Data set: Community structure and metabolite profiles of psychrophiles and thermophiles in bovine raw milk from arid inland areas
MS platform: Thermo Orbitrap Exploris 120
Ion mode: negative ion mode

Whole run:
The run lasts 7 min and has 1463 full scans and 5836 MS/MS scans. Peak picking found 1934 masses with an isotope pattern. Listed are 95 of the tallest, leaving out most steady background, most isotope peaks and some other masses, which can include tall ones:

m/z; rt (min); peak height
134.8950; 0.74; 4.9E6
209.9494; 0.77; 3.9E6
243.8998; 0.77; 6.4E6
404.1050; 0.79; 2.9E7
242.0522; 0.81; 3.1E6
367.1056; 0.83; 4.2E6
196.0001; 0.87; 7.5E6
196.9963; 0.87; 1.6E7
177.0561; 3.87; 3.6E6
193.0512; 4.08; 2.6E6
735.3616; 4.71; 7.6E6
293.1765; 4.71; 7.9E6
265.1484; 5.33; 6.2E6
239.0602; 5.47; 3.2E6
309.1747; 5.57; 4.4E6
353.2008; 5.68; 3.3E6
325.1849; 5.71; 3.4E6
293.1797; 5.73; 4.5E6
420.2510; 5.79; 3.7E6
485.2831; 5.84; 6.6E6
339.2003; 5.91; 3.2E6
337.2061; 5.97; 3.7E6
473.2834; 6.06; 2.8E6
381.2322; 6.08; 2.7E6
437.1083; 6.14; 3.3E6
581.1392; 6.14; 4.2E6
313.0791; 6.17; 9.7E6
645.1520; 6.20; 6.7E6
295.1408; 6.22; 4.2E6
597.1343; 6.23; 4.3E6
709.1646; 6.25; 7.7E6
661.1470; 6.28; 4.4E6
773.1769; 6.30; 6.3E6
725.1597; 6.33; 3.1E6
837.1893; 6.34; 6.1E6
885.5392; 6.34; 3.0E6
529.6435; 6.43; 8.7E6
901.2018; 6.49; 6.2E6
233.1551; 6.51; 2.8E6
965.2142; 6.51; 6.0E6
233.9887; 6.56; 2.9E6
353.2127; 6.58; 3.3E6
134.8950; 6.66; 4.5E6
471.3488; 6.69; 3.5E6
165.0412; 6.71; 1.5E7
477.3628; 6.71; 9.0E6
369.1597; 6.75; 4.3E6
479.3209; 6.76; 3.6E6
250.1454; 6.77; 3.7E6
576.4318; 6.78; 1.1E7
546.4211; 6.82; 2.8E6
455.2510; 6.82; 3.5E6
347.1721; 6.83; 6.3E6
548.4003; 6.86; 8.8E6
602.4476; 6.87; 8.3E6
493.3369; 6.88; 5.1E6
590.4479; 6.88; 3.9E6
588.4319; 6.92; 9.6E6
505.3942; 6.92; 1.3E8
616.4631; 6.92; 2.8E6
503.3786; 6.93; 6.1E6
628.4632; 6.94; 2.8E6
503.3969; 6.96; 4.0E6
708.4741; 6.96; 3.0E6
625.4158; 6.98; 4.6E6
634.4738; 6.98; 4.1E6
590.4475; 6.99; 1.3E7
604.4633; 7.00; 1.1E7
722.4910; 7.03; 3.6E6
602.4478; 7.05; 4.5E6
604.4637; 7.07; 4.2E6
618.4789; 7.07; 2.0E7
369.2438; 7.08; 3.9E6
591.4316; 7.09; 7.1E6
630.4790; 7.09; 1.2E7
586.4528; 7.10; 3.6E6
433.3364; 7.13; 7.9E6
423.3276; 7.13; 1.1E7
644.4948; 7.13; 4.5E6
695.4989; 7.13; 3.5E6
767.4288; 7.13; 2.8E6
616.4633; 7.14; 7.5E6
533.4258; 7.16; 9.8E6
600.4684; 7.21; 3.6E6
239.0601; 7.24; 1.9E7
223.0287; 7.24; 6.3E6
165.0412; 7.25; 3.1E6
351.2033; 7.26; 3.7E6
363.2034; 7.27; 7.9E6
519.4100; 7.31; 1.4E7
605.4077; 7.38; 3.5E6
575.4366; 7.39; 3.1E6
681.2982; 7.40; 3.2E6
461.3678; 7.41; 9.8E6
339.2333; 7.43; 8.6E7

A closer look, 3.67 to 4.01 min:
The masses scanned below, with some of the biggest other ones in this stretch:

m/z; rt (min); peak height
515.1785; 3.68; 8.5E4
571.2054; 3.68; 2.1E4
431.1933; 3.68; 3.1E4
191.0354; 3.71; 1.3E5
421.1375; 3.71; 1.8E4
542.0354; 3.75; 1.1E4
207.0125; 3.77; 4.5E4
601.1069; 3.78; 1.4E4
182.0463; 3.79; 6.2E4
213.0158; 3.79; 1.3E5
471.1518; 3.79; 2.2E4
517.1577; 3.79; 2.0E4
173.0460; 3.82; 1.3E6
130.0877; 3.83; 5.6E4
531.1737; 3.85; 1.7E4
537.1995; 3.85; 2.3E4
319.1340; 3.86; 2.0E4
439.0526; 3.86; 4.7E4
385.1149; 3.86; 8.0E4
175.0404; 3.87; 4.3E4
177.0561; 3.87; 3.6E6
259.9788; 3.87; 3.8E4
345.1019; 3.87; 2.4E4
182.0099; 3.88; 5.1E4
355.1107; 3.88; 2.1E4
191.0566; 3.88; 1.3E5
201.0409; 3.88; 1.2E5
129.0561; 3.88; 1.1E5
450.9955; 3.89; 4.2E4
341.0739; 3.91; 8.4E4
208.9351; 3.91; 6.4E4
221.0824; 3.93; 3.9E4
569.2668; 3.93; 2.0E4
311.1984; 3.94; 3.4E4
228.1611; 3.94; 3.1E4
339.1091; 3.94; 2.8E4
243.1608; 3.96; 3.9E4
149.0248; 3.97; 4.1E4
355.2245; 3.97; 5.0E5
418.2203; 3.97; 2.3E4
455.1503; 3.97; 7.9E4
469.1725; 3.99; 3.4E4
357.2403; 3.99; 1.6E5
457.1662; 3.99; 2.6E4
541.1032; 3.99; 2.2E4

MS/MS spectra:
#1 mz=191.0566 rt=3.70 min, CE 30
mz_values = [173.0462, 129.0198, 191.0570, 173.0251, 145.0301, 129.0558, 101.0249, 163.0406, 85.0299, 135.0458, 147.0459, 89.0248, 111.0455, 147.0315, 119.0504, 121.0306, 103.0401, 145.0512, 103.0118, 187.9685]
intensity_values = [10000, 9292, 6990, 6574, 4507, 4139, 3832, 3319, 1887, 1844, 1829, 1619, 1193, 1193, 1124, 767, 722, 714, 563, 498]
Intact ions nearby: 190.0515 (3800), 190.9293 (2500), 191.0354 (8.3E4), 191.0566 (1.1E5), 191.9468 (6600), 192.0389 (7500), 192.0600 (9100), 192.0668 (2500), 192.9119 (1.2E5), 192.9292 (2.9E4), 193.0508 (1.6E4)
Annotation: The ion is C7H11O6-.
Peak assignments: 85.0299 C4H5O2-; 89.0248 C3H5O3-; 101.0249 C4H5O3- loss of C3H6O3; 103.0401 C4H7O3- loss of C3H4O3; 111.0455 C6H7O2- loss of CH4O4; 129.0198 C5H5O4- loss of C2H6O2; 129.0558 C6H9O3- loss of CH2O3; 145.0512 C6H9O4- loss of CH2O2; 173.0462 C7H9O5- loss of H2O; 191.0570 precursor

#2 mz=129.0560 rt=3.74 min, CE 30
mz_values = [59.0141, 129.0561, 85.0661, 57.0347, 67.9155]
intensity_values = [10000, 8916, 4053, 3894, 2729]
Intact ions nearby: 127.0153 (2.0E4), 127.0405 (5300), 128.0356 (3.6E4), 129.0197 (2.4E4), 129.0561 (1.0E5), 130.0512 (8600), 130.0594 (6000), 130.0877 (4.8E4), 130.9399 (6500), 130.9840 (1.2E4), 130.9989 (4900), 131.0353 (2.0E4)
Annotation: The ion is C6H9O3-.
Peak assignments: 57.0347 C3H5O- loss of C3H4O2; 59.0141 C2H3O2- loss of C4H6O; 85.0661 C5H9O- loss of CO2; 129.0561 precursor

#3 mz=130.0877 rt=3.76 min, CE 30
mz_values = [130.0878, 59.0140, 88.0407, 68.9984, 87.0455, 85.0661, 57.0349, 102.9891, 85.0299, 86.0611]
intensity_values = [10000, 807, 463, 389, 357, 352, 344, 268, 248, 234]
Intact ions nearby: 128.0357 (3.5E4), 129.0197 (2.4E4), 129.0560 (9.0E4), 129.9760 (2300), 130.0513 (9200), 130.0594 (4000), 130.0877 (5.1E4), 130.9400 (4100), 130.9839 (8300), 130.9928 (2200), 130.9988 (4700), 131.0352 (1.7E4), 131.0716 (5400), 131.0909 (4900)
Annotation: Ion C6H12NO2-, likely [M-H]- of C6H13NO2; structure open.
Peak assignments: 57.0349 C3H5O- loss of C3H7NO; 59.0140 C2H3O2- loss of C4H9N; 68.9984 C3HO2-; 85.0299 C4H5O2- loss of C2H7N; 85.0661 C5H9O- loss of CH3NO; 86.0611 C4H8NO- loss of C2H4O; 87.0455 C4H7O2- loss of C2H5N; 88.0407 C3H6NO2- loss of C3H6; 130.0878 precursor

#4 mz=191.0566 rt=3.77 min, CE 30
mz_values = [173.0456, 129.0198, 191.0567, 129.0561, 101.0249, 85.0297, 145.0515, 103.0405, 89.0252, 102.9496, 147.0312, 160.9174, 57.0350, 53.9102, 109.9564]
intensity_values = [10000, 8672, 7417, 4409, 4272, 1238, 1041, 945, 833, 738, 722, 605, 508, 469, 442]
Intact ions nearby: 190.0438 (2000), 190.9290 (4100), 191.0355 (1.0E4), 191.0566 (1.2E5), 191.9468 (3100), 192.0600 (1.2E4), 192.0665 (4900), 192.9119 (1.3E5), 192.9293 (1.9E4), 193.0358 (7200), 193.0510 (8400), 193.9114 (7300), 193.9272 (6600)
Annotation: The ion is C7H11O6-.
Peak assignments: 57.0350 C3H5O-; 85.0297 C4H5O2-; 89.0252 C3H5O3-; 101.0249 C4H5O3- loss of C3H6O3; 103.0405 C4H7O3- loss of C3H4O3; 129.0198 C5H5O4- loss of C2H6O2; 129.0561 C6H9O3- loss of CH2O3; 145.0515 C6H9O4- loss of CH2O2; 147.0312 C5H7O5- loss of C2H4O; 173.0456 C7H9O5- loss of H2O; 191.0567 precursor

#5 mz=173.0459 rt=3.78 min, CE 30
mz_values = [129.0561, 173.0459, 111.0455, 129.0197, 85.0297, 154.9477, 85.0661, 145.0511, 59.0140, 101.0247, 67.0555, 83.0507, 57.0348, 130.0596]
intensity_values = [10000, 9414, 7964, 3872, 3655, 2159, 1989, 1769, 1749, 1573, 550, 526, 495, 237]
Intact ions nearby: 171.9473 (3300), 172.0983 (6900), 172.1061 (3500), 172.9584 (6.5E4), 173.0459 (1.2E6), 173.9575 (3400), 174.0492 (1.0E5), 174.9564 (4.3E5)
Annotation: The ion is C7H9O5-.
Peak assignments: 57.0348 C3H5O-; 59.0140 C2H3O2-; 67.0555 C5H7-; 83.0507 C5H7O- loss of C2H2O4; 85.0297 C4H5O2- loss of C3H4O3; 85.0661 C5H9O- loss of C2O4; 101.0247 C4H5O3- loss of C3H4O2; 111.0455 C6H7O2- loss of CH2O3; 129.0197 C5H5O4- loss of C2H4O; 129.0561 C6H9O3- loss of CO2; 145.0511 C6H9O4- loss of CO; 173.0459 precursor

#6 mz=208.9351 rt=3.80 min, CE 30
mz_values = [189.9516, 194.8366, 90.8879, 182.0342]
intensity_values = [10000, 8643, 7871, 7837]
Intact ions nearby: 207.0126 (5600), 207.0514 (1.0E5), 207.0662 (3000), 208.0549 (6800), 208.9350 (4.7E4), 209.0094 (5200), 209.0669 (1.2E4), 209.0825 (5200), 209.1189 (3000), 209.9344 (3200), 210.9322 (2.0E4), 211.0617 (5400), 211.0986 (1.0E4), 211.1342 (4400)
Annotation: Likely inorganic or metal-containing ion.

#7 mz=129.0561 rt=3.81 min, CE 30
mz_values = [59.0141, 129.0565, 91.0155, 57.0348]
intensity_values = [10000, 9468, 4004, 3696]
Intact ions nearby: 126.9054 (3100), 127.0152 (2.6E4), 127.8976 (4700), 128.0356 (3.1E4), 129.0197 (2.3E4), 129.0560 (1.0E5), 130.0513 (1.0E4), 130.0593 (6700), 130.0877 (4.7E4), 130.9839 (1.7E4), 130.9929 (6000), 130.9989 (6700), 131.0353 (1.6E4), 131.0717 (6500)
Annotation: The ion is C6H9O3-.
Peak assignments: 57.0348 C3H5O- loss of C3H4O2; 59.0141 C2H3O2- loss of C4H6O; 129.0565 precursor

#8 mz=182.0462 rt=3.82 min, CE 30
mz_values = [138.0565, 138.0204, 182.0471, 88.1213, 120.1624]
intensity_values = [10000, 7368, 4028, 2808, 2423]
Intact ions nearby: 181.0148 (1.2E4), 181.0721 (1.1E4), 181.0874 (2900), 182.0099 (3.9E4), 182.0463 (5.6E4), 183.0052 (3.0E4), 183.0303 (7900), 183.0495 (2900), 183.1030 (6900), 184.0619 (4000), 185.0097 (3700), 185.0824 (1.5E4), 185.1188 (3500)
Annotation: Ion C8H8NO4-, likely [M-H]- of C8H9NO4; structure open.
Peak assignments: 138.0204 C6H4NO3- loss of C2H4O; 138.0565 C7H8NO2- loss of CO2; 182.0471 precursor

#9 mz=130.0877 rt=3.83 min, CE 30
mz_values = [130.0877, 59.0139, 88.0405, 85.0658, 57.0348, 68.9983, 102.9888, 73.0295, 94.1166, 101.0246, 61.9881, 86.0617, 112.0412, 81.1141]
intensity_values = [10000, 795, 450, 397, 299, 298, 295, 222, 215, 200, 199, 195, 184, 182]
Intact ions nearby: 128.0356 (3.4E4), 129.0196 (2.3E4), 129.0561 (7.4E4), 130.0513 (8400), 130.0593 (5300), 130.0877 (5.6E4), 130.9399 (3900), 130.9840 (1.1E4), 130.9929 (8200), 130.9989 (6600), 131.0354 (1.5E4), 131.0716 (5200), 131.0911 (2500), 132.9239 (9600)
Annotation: The ion is C6H12NO2-.
Peak assignments: 57.0348 C3H5O- loss of C3H7NO; 59.0139 C2H3O2- loss of C4H9N; 68.9983 C3HO2-; 73.0295 C3H5O2- loss of C3H7N; 85.0658 C5H9O- loss of CH3NO; 86.0617 C4H8NO- loss of C2H4O; 88.0405 C3H6NO2- loss of C3H6; 130.0877 precursor

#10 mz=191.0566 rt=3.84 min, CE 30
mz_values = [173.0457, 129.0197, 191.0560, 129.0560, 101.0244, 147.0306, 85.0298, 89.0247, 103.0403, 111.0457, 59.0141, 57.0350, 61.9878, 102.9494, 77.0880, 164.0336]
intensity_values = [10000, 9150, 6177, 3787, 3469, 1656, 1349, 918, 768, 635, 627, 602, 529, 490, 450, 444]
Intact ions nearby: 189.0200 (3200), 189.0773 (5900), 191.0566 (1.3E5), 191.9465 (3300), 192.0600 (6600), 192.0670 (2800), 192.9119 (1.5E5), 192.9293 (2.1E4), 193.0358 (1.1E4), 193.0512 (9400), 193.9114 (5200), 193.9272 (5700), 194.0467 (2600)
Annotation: The ion is C7H11O6-.
Peak assignments: 57.0350 C3H5O-; 59.0141 C2H3O2-; 85.0298 C4H5O2-; 89.0247 C3H5O3-; 101.0244 C4H5O3- loss of C3H6O3; 103.0403 C4H7O3- loss of C3H4O3; 111.0457 C6H7O2- loss of CH4O4; 129.0197 C5H5O4- loss of C2H6O2; 129.0560 C6H9O3- loss of CH2O3; 147.0306 C5H7O5- loss of C2H4O; 173.0457 C7H9O5- loss of H2O; 191.0560 precursor

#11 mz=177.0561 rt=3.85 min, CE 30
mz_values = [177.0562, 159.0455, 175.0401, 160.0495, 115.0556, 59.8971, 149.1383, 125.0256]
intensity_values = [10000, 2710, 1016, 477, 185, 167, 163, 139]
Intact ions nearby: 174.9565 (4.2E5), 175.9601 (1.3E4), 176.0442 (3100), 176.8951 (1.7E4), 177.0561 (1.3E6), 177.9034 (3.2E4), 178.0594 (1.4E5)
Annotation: Ion C10H9O3-, likely [M-H]- of C10H10O3; structure open.
Candidates for C10H10O3 [M-H]-, with the chance of each: Isosclerone, O=C1CCC(O)c2cccc(O)c21 0.39; 3,4-dihydro-4,6-dihydroxynaphthalen-1(2H)-one, O=C1CCC(O)c2cc(O)ccc21 0.07; 1a,2,7,7a-tetrahydronaphtho[2,3-b]oxirene-2,7-diol, OC1c2ccccc2C(O)C2OC12 0.06; other 0.48
Peak assignments: 115.0556 C9H7- loss of CH2O3; 125.0256 C6H5O3- loss of C4H4; 159.0455 C10H7O2- loss of H2O; 177.0562 precursor

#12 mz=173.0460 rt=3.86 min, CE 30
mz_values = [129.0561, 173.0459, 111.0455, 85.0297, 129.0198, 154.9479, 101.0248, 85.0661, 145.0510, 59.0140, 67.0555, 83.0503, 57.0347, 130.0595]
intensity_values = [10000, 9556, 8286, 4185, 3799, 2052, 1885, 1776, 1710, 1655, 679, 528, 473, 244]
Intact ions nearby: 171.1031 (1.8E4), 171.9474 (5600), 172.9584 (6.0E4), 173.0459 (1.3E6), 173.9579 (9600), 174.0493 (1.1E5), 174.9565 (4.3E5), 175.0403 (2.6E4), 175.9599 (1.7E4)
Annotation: The ion is C7H9O5-.
Peak assignments: 57.0347 C3H5O-; 59.0140 C2H3O2-; 67.0555 C5H7-; 83.0503 C5H7O- loss of C2H2O4; 85.0297 C4H5O2- loss of C3H4O3; 85.0661 C5H9O- loss of C2O4; 101.0248 C4H5O3- loss of C3H4O2; 111.0455 C6H7O2- loss of CH2O3; 129.0198 C5H5O4- loss of C2H4O; 129.0561 C6H9O3- loss of CO2; 145.0510 C6H9O4- loss of CO; 173.0459 precursor

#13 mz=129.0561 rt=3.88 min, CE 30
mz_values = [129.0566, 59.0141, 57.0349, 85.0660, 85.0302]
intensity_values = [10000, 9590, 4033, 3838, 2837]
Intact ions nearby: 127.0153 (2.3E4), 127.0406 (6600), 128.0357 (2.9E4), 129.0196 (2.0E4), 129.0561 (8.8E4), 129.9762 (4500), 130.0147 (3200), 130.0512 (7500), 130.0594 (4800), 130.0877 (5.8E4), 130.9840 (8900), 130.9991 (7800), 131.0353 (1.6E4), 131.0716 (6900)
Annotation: The ion is C6H9O3-.
Peak assignments: 57.0349 C3H5O- loss of C3H4O2; 59.0141 C2H3O2- loss of C4H6O; 85.0302 C4H5O2- loss of C2H4O; 85.0660 C5H9O- loss of CO2; 129.0566 precursor

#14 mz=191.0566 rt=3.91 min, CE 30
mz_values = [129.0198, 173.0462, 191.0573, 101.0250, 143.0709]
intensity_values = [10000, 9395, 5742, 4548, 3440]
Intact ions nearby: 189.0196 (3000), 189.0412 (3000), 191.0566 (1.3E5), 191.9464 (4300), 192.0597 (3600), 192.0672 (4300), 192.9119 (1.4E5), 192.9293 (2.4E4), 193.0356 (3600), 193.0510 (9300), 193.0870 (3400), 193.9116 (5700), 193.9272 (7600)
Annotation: The ion is C7H11O6-.
Peak assignments: 101.0250 C4H5O3- loss of C3H6O3; 129.0198 C5H5O4- loss of C2H6O2; 173.0462 C7H9O5- loss of H2O; 191.0573 precursor

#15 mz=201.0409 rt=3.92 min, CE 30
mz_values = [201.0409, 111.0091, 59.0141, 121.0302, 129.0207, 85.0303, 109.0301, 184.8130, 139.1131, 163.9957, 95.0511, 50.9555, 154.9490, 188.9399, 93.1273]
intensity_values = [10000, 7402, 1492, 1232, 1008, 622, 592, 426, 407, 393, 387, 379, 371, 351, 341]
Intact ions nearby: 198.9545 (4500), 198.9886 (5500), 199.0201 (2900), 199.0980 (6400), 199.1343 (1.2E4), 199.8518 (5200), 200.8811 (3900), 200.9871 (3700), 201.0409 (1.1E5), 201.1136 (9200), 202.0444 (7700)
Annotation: The ion is C8H9O6-.
Peak assignments: 59.0141 C2H3O2-; 85.0303 C4H5O2-; 95.0511 C6H7O-; 109.0301 C6H5O2- loss of C2H4O4; 111.0091 C5H3O3- loss of C3H6O3; 121.0302 C7H5O2- loss of CH4O4; 201.0409 precursor

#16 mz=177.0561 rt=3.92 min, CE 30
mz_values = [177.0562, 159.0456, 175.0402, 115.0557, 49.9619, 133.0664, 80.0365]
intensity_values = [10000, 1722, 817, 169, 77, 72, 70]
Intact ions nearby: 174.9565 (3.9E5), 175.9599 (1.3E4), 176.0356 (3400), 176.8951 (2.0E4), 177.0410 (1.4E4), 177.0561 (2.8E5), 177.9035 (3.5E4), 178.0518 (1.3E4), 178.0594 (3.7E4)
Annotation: Ion C10H9O3-, likely [M-H]- of C10H10O3; structure open.
Candidates for C10H10O3 [M-H]-, with the chance of each: Isosclerone, O=C1CCC(O)c2cccc(O)c21 0.39; 3,4-dihydro-4,6-dihydroxynaphthalen-1(2H)-one, O=C1CCC(O)c2cc(O)ccc21 0.07; 1a,2,7,7a-tetrahydronaphtho[2,3-b]oxirene-2,7-diol, OC1c2ccccc2C(O)C2OC12 0.06; other 0.48
Peak assignments: 115.0557 C9H7- loss of CH2O3; 133.0664 C9H9O- loss of CO2; 159.0456 C10H7O2- loss of H2O; 177.0562 precursor

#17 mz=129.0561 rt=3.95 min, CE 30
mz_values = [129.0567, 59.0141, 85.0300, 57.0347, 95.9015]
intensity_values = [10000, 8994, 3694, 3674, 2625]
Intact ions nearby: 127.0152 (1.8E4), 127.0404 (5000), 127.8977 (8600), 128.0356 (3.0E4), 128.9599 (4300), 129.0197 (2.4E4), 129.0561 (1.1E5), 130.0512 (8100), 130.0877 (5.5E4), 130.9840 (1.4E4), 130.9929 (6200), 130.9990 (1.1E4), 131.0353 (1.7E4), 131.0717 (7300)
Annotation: The ion is C6H9O3-.
Peak assignments: 57.0347 C3H5O- loss of C3H4O2; 59.0141 C2H3O2- loss of C4H6O; 85.0300 C4H5O2- loss of C2H4O; 129.0567 precursor

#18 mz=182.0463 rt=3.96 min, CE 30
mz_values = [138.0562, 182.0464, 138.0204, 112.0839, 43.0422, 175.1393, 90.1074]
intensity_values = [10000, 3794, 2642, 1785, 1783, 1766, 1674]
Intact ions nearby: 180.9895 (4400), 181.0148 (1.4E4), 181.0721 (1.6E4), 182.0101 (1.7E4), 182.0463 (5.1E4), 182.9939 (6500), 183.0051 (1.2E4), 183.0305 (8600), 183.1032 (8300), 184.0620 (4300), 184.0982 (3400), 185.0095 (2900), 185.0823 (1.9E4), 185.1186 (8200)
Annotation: Ion C8H8NO4-, likely [M-H]- of C8H9NO4; structure open.
Candidates for C8H9NO4 [M-H]-, with the chance of each: Dihydroxyphenylglycine, NC(C(=O)O)c1cc(O)cc(O)c1 0.43; other 0.57
Peak assignments: 138.0204 C6H4NO3- loss of C2H4O; 138.0562 C7H8NO2- loss of CO2; 182.0464 precursor

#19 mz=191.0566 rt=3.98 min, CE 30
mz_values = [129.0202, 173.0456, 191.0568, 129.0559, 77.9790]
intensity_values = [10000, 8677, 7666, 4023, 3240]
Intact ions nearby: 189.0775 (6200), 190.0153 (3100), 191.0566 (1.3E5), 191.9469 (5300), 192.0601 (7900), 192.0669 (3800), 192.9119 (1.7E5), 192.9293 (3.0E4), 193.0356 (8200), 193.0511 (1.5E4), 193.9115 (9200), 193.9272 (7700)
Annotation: The ion is C7H11O6-.
Peak assignments: 129.0202 C5H5O4- loss of C2H6O2; 129.0559 C6H9O3- loss of CH2O3; 173.0456 C7H9O5- loss of H2O; 191.0568 precursor

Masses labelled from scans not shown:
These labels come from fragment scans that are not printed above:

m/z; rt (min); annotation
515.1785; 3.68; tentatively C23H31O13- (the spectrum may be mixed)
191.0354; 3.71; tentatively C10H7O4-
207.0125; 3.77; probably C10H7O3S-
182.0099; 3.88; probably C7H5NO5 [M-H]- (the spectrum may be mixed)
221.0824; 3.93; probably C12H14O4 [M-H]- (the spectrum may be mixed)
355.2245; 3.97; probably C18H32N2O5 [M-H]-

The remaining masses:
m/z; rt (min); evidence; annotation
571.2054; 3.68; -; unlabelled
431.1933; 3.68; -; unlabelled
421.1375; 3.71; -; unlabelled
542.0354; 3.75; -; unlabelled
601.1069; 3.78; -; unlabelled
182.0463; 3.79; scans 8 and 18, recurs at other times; probably C8H9NO4 [M-H]- (perhaps background, or a peak's tail)
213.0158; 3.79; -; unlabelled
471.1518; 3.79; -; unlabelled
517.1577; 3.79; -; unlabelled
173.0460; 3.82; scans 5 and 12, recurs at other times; C7H9O5- (perhaps background, or a peak's tail)
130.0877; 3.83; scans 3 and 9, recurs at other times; probably C6H13NO2 [M-H]- (perhaps background, or a peak's tail)
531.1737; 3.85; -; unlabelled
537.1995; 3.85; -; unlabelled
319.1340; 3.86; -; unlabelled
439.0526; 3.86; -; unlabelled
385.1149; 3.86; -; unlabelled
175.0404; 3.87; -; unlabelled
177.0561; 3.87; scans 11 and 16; probably C10H10O3 [M-H]-
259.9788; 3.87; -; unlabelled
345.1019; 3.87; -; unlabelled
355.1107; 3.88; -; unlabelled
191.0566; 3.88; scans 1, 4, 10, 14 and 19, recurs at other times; C7H11O6- (perhaps background, or a peak's tail)
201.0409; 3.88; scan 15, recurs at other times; C8H9O6- (perhaps background, or a peak's tail)
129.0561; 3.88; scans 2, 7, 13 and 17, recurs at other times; C6H9O3- (perhaps background, or a peak's tail)
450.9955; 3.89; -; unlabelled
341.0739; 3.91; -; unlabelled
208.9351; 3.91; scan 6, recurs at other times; probably an inorganic or metal-containing ion (perhaps background, or a peak's tail)
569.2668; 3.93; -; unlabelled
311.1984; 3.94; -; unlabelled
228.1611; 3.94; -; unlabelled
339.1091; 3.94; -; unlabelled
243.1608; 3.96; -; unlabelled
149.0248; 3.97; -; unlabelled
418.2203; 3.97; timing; probably [M+NO3]- of the molecule that gives 355.2245 (C18H32N2O5)
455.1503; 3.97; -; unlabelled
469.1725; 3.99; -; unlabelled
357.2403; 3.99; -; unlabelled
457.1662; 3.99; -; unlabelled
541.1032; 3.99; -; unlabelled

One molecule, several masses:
- At 3.97 min, 2 masses probably come from one molecule, C18H32N2O5: 355.2245 [M-H]- and 418.2203 [M+NO3]-.